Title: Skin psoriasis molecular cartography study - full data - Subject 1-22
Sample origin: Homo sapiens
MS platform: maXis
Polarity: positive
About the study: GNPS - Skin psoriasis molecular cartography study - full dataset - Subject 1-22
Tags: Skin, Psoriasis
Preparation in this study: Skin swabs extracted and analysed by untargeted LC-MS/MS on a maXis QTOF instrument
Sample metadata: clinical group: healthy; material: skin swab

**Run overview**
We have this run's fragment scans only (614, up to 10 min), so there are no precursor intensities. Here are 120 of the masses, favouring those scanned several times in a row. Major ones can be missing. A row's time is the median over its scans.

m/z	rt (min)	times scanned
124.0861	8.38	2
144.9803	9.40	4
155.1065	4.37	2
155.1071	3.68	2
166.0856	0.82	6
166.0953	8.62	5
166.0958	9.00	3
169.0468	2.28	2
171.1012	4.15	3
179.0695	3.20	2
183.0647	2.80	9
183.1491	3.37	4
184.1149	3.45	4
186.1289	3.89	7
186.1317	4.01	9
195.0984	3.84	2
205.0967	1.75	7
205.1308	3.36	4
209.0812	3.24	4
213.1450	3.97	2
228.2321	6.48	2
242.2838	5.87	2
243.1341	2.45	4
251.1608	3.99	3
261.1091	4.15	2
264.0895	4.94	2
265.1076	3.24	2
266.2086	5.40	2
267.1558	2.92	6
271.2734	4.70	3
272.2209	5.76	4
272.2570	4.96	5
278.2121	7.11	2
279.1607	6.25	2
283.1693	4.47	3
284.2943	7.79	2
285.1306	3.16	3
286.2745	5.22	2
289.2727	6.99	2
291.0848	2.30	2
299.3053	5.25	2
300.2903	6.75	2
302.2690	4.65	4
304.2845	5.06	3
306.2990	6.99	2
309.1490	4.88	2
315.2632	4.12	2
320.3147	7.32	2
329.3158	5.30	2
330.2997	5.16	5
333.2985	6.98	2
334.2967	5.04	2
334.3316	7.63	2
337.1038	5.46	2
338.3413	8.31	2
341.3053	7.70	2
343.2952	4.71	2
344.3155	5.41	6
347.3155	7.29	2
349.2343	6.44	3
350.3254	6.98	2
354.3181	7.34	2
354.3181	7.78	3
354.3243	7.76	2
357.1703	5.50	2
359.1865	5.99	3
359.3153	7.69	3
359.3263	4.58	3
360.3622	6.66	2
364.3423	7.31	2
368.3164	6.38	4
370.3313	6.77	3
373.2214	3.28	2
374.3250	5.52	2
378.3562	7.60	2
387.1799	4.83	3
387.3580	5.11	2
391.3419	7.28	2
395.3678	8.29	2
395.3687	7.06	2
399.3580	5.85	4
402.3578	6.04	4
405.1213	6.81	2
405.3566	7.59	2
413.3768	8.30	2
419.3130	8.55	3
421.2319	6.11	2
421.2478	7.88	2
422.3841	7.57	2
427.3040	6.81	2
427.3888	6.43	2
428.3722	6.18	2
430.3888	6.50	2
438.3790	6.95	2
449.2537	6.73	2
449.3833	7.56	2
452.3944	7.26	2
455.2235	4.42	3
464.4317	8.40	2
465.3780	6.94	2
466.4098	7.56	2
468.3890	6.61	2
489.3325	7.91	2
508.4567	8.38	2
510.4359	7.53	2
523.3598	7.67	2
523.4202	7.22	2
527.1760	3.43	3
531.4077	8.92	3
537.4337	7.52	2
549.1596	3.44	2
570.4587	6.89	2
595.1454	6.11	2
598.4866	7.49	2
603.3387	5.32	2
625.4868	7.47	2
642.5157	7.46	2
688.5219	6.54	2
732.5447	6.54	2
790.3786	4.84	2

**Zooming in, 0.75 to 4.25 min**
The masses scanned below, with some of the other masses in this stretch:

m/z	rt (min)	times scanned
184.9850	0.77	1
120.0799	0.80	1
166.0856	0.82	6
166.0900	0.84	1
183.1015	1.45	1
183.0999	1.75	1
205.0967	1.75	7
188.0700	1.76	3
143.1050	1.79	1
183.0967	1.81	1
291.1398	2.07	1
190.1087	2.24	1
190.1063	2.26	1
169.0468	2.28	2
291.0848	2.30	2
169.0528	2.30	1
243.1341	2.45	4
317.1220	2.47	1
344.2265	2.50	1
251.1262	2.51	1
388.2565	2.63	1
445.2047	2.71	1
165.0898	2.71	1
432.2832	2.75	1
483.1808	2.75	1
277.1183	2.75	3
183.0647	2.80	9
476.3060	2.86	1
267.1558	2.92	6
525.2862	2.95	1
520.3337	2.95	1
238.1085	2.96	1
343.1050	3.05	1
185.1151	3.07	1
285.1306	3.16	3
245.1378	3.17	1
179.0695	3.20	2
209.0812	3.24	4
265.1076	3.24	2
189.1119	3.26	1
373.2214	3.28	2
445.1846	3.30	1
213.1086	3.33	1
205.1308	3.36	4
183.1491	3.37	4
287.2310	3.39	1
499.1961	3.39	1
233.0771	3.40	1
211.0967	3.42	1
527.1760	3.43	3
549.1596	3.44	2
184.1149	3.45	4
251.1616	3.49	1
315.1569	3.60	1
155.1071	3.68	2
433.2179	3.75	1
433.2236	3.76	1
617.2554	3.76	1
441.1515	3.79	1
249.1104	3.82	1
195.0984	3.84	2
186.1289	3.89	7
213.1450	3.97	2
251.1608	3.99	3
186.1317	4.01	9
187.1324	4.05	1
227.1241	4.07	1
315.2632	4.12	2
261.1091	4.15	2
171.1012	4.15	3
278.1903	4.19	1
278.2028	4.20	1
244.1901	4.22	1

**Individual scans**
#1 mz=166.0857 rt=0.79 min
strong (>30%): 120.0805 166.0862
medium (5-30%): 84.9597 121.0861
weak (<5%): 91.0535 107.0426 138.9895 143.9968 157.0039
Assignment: Ion C9H12NO2+, likely [M+H]+ of C9H11NO2; structure open. This scan alone may not settle the call. Estimated probability 0.88.
Chance of each structure for C9H11NO2 [M+H]+:
- Phenylalanine, NC(Cc1ccccc1)C(=O)O 0.24
- something else 0.76
Peak formulas, by exact mass:
- 91.0535: C7H7+ (loss of C2H5NO2)
- 120.0805: C8H10N+ (loss of CH2O2)
- 166.0862: C9H12NO2+ (precursor)

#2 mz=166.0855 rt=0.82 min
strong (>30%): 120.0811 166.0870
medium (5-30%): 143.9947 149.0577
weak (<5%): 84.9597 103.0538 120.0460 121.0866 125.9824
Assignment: Likely Phenylalanine, NC(Cc1ccccc1)C(=O)O (C9H11NO2, [M+H]+). Estimated probability 0.87. Class: Carboxylic acids and derivatives. This scan alone may not settle the call.
Chance of each structure for C9H11NO2 [M+H]+:
- Phenylalanine, NC(Cc1ccccc1)C(=O)O 0.87
- something else 0.13
Peak formulas, by exact mass:
- 103.0538: C8H7+ (loss of CH5NO2)
- 120.0811: C8H10N+ phenylalanine immonium
- 166.0870: C9H12NO2+ (precursor)

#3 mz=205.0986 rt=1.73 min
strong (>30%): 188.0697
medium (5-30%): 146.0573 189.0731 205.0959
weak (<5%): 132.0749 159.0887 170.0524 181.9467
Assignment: Tentative composition C11H13N2O2+. This scan alone may not settle the call. Estimated probability 0.73.
Chance of each structure for C11H12N2O2 [M+H]+:
- 2-(1H-indol-3-ylmethylamino)acetic acid, O=C(O)CNCc1c[nH]c2ccccc12 0.09
- Tryptophan, NC(Cc1c[nH]c2ccccc12)C(=O)O 0.04
- something else 0.87
Peak formulas, by exact mass:
- 188.0697: C11H10NO2+ (loss of NH3)
- 205.0959: C11H13N2O2+ (precursor)

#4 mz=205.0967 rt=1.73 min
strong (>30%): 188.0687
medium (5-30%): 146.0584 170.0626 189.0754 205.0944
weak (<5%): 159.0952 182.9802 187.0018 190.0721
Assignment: Ion formula C11H13N2O2+; adduct and structure open. This scan alone may not settle the call.

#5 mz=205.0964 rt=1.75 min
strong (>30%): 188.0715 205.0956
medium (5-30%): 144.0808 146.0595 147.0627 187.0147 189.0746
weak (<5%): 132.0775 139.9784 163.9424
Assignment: Likely Tryptophan, NC(Cc1c[nH]c2ccccc12)C(=O)O (C11H12N2O2, [M+H]+). This scan alone may not settle the call. Estimated probability 0.71.
Chance of each structure for C11H12N2O2 [M+H]+:
- Tryptophan, NC(Cc1c[nH]c2ccccc12)C(=O)O 0.71
- something else 0.29
Peak formulas, by exact mass:
- 144.0808: C10H10N+ (loss of CH3NO2)
- 146.0595: C9H8NO+ (loss of C2H5NO)
- 188.0715: C11H10NO2+ (loss of NH3)
- 205.0956: C11H13N2O2+ (precursor)

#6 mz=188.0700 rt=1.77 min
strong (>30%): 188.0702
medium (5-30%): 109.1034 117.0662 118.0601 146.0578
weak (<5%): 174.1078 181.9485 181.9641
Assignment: Appears at about the same time as scan 5, and together they fit one molecule, C11H12N2O2, as [M+H]+ there and [M+H-NH3]+ here. That would make the ion C11H10NO2+.

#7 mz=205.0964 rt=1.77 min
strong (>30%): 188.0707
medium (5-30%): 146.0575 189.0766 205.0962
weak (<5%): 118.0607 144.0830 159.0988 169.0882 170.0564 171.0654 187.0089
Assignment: Likely Tryptophan, NC(Cc1c[nH]c2ccccc12)C(=O)O (C11H12N2O2, [M+H]+). Estimated probability 0.79. Class: Indoles and derivatives. This scan alone may not settle the call.
Chance of each structure for C11H12N2O2 [M+H]+:
- Tryptophan, NC(Cc1c[nH]c2ccccc12)C(=O)O 0.79
- something else 0.21
Peak formulas, by exact mass:
- 188.0707: C11H10NO2+ (loss of NH3)
- 205.0962: C11H13N2O2+ (precursor)

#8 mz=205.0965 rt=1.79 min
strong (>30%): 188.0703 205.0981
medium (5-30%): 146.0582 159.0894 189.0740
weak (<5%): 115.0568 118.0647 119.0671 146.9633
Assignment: Likely Tryptophan, NC(Cc1c[nH]c2ccccc12)C(=O)O (C11H12N2O2, [M+H]+). This scan alone may not settle the call. Estimated probability 0.71.
Chance of each structure for C11H12N2O2 [M+H]+:
- Tryptophan, NC(Cc1c[nH]c2ccccc12)C(=O)O 0.71
- something else 0.29
Peak formulas, by exact mass:
- 118.0647: C8H8N+ (piece *c1c[nH]c2ccccc12)
- 188.0703: C11H10NO2+ (loss of NH3)
- 205.0981: C11H13N2O2+ (precursor)

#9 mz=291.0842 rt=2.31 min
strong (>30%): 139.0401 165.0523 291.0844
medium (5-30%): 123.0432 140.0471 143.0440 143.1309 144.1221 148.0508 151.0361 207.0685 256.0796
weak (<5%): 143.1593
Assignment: Ion formula C15H15O6+; adduct and structure open. This scan alone may not settle the call.

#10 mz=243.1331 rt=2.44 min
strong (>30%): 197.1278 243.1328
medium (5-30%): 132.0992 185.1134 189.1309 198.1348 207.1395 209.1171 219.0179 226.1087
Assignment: Ion C11H19N2O4+, likely [M+H]+ of C11H18N2O4; structure open. Estimated probability 0.87. Class: Carboxylic acids and derivatives.
Peak formulas, by exact mass:
- 197.1278: C10H17N2O2+ (loss of CH2O2)
- 226.1087: C11H16NO4+ (loss of NH3)
- 243.1328: C11H19N2O4+ (precursor)

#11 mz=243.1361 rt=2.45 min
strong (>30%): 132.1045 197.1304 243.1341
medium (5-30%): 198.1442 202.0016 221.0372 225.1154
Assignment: Tentative composition C14H20NaO2+. This scan alone may not settle the call.

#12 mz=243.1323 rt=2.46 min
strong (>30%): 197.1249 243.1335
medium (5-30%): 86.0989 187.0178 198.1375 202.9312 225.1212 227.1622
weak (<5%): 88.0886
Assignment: Ion formula C11H19N2O4+; adduct and structure open. This scan alone may not settle the call.

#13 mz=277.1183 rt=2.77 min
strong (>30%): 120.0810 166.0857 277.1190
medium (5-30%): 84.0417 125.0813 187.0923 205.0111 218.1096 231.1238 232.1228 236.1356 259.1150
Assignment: Ion C14H17N2O4+, likely [M+H]+ of C14H16N2O4; structure open. Estimated probability 0.77. Class: Carboxylic acids and derivatives.
Peak formulas, by exact mass:
- 120.0810: C8H10N+
- 166.0857: C9H12NO2+
- 277.1190: C14H17N2O4+ (precursor)

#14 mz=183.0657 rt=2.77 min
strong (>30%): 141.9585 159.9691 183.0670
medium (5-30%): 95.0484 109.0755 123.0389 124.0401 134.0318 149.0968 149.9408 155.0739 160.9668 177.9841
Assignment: By mass alone: 124.0401 C6H6NO2+.

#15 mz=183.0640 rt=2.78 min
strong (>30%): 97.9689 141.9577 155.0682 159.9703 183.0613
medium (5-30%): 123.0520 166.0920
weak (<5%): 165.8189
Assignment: Tentative composition C9H11O4+. This scan alone may not settle the call. Some main peaks are unassigned, so the spectrum may be mixed.

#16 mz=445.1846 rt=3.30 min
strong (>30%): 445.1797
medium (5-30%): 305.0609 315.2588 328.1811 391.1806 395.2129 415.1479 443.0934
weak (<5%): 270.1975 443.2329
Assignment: Tentative composition C22H30NaO8+. This scan alone may not settle the call.

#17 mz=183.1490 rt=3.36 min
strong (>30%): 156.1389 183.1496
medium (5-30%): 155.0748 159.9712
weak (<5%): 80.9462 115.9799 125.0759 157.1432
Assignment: Ion C10H19N2O+, likely [M+H]+ of C10H18N2O; structure open. This scan alone may not settle the call. Estimated probability 0.91.
Peak formulas, by exact mass:
- 156.1389: C9H18NO+ (loss of HCN)
- 183.1496: C10H19N2O+ (precursor)

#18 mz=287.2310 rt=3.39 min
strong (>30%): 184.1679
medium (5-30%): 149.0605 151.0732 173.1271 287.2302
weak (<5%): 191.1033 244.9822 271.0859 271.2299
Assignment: Tentative composition C15H31N2O3+. This scan alone may not settle the call.

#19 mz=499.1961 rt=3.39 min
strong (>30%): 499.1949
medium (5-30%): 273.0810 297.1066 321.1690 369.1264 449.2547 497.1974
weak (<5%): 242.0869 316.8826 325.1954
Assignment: Tentative composition C25H32NaO9+. Another ion of the same compound would help confirm this.

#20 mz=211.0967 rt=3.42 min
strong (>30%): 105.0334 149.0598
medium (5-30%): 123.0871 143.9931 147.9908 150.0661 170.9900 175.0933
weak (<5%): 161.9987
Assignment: Likely 2-(2-Hydroxyethoxy)ethyl benzoate, O=C(OCCOCCO)c1ccccc1 (C11H14O4, [M+H]+). Estimated probability 0.77. Class: Benzene and substituted derivatives. This scan alone may not settle the call.
Chance of each structure for C11H14O4 [M+H]+:
- 2-(2-Hydroxyethoxy)ethyl benzoate, O=C(OCCOCCO)c1ccccc1 0.77
- something else 0.23
Peak formulas, by exact mass:
- 105.0334: C7H5O+ benzoyl
- 149.0598: C9H9O2+ (piece *CCOC(=O)c1ccccc1)

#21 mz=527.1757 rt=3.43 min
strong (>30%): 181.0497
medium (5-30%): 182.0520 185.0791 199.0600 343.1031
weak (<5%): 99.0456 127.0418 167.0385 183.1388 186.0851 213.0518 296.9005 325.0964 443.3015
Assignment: Ion C24H31O13+, likely [M+H]+ of C24H30O13; structure open. This scan alone may not settle the call. Estimated probability 0.75.
Chance of each structure for C24H30O13 [M+H]+:
- COc1cc(C(=O)OCC2OC(Oc3cc(OC)c(OC)c(OC)c3)C(O)C(O)C2O)cc(OC)c1O 0.16
- something else 0.84
Peak formulas, by exact mass:
- 181.0497: C9H9O4+
- 199.0600: C9H11O5+
- 343.1031: C15H19O9+

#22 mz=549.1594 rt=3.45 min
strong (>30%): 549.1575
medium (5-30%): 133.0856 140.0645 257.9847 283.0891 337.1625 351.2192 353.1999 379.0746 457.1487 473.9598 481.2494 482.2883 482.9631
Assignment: Comes out with scan 21, and together they fit one molecule, C24H30O13, as [M+H]+ there and [M+Na]+ here. That would make the ion C24H30NaO13+.

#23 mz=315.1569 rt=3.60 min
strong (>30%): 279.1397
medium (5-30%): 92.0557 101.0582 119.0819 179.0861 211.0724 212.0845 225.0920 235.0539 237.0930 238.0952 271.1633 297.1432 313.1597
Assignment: Ion formula C19H23O4+; adduct and structure open. This scan alone may not settle the call.

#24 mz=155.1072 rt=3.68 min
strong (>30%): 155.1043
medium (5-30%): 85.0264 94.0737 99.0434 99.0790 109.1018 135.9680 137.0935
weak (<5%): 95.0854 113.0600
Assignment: Mass differences fit CH2O2 to 109.1018. By mass alone: 109.1018 C8H13+, 95.0854 C7H11+.

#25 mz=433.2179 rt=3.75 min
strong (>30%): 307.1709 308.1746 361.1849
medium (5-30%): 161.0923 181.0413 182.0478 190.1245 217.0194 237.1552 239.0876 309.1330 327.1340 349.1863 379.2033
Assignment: Tentative composition C24H33O7+. This scan alone may not settle the call. Some main peaks are unassigned, so the spectrum may be mixed.

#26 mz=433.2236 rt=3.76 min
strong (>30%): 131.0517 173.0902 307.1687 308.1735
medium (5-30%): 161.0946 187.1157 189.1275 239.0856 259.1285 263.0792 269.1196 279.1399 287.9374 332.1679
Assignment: Ion formula C24H33O7+; adduct and structure open. This scan alone may not settle the call. Some main peaks are unassigned, so the spectrum may be mixed.

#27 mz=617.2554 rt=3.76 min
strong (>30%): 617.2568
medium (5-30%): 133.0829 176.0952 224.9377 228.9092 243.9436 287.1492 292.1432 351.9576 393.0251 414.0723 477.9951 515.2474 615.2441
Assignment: Tentative composition C30H42NaO12+. This scan alone may not settle the call.

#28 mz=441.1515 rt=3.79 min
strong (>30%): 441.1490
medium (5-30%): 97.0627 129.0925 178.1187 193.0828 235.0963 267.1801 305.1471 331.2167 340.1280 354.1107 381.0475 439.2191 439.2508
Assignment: Tentative composition C22H26NaO8+. This scan alone may not settle the call.

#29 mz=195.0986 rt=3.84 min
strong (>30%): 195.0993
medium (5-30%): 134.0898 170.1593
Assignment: Tentative composition C9H16NaO3+. This scan alone may not settle the call.

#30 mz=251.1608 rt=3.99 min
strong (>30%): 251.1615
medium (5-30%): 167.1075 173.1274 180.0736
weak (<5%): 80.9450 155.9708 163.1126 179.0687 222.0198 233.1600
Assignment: Tentative composition C13H24NaO3+. This scan alone may not settle the call.

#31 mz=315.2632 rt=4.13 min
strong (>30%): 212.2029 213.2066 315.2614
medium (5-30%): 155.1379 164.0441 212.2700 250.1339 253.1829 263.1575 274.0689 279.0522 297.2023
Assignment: Tentative composition C17H35N2O3+. This scan alone may not settle the call.

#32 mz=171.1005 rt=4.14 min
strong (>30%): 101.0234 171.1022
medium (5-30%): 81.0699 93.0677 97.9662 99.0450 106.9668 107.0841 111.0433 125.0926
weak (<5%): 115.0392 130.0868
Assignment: Ion C9H15O3+, likely [M+H]+ of C9H14O3; structure open. Estimated probability 0.86.
Peak formulas, by exact mass:
- 81.0699: C6H9+ (loss of C3H6O3)
- 99.0450: C5H7O2+ (loss of C4H8O)
- 101.0234: C4H5O3+ (loss of C5H10)
- 111.0433: C6H7O2+ (loss of C3H8O)
- 115.0392: C5H7O3+ (loss of C4H8)
- 171.1022: C9H15O3+ (precursor)

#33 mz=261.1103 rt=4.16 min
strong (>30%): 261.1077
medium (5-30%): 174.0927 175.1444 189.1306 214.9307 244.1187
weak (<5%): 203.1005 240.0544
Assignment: Tentative composition C13H18NaO4+. This scan alone may not settle the call.

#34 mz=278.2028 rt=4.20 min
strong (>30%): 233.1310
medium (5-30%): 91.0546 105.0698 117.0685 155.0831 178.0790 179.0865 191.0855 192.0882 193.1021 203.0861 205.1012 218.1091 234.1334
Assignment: Unassigned.

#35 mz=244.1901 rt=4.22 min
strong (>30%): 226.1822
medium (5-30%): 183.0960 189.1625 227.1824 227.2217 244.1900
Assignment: Ion formula C13H26NO3+; adduct and structure open. This scan alone may not settle the call.

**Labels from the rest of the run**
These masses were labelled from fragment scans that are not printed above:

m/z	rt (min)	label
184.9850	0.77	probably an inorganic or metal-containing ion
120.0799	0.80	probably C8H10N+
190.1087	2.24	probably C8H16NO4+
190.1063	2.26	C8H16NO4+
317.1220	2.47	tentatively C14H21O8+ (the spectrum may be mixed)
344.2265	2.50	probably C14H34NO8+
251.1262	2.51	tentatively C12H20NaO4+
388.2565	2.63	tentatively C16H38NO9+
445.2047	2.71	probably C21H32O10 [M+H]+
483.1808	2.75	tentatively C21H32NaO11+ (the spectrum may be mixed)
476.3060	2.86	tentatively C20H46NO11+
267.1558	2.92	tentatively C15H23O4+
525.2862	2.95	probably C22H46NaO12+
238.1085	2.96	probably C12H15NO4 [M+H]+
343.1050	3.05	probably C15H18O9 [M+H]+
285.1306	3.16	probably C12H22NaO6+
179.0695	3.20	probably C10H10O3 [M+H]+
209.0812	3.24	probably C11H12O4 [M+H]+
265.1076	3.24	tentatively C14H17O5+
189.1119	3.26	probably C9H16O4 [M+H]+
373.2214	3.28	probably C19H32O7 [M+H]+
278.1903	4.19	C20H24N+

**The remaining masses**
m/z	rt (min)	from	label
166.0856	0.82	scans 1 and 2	likely Phenylalanine, C9H11NO2 [M+H]+
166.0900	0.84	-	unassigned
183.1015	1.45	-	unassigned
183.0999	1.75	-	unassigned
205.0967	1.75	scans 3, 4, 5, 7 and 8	likely Tryptophan, C11H12N2O2 [M+H]+
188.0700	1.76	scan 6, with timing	probably [M+H-NH3]+ of the molecule that gives 205.0967 (likely Tryptophan)
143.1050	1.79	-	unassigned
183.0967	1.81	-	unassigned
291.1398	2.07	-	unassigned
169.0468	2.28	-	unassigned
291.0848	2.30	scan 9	probably C15H15O6+
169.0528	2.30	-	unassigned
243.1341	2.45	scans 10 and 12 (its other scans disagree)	probably C11H18N2O4 [M+H]+
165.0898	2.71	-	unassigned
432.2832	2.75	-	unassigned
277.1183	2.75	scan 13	probably C14H16N2O4 [M+H]+
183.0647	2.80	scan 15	tentatively C9H11O4+ (the spectrum may be mixed)
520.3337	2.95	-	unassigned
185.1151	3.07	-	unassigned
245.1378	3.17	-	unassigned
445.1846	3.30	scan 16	tentatively C22H30NaO8+
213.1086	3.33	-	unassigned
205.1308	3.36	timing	probably [M+Na]+ of the molecule that gives 183.1491 (C10H18N2O)
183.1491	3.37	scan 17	probably C10H18N2O [M+H]+
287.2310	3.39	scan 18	tentatively C15H31N2O3+
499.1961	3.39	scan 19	tentatively C25H32NaO9+
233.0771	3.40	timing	probably [M+Na]+ of the molecule that gives 211.0967 (likely 2-(2-Hydroxyethoxy)ethyl benzoate), usually a lab contaminant
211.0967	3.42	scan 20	likely 2-(2-Hydroxyethoxy)ethyl benzoate, C11H14O4 [M+H]+, usually a lab contaminant
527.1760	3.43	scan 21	probably C24H30O13 [M+H]+
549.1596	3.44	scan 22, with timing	probably [M+Na]+ of the molecule that gives 527.1760 (C24H30O13)
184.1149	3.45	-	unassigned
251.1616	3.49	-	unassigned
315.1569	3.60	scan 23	probably C19H23O4+
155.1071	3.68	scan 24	unassigned
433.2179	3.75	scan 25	tentatively C24H33O7+ (the spectrum may be mixed)
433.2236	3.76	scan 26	probably C24H33O7+ (the spectrum may be mixed)
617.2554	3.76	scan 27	tentatively C30H42NaO12+
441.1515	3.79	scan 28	tentatively C22H26NaO8+
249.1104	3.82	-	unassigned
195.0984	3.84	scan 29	tentatively C9H16NaO3+
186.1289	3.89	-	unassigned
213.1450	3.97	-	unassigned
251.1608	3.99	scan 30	tentatively C13H24NaO3+
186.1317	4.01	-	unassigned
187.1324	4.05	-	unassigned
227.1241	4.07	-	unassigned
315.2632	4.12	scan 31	tentatively C17H35N2O3+
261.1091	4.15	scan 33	tentatively C13H18NaO4+
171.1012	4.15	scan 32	probably C9H14O3 [M+H]+
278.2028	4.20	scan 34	unassigned
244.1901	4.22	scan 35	probably C13H26NO3+

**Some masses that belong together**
- At 1.75 min, 2 masses probably come from one molecule, likely Tryptophan (C11H12N2O2): 205.0967 [M+H]+ and 188.0700 [M+H-NH3]+.
- At 3.37 min, 2 masses probably come from one molecule, C10H18N2O: 183.1491 [M+H]+ and 205.1308 [M+Na]+.
- At 3.42 min, 2 masses probably come from one molecule, likely 2-(2-Hydroxyethoxy)ethyl benzoate (C11H14O4), usually a lab contaminant: 211.0967 [M+H]+ and 233.0771 [M+Na]+.
- At 3.43 min, 2 masses probably come from one molecule, C24H30O13: 527.1760 [M+H]+ and 549.1596 [M+Na]+.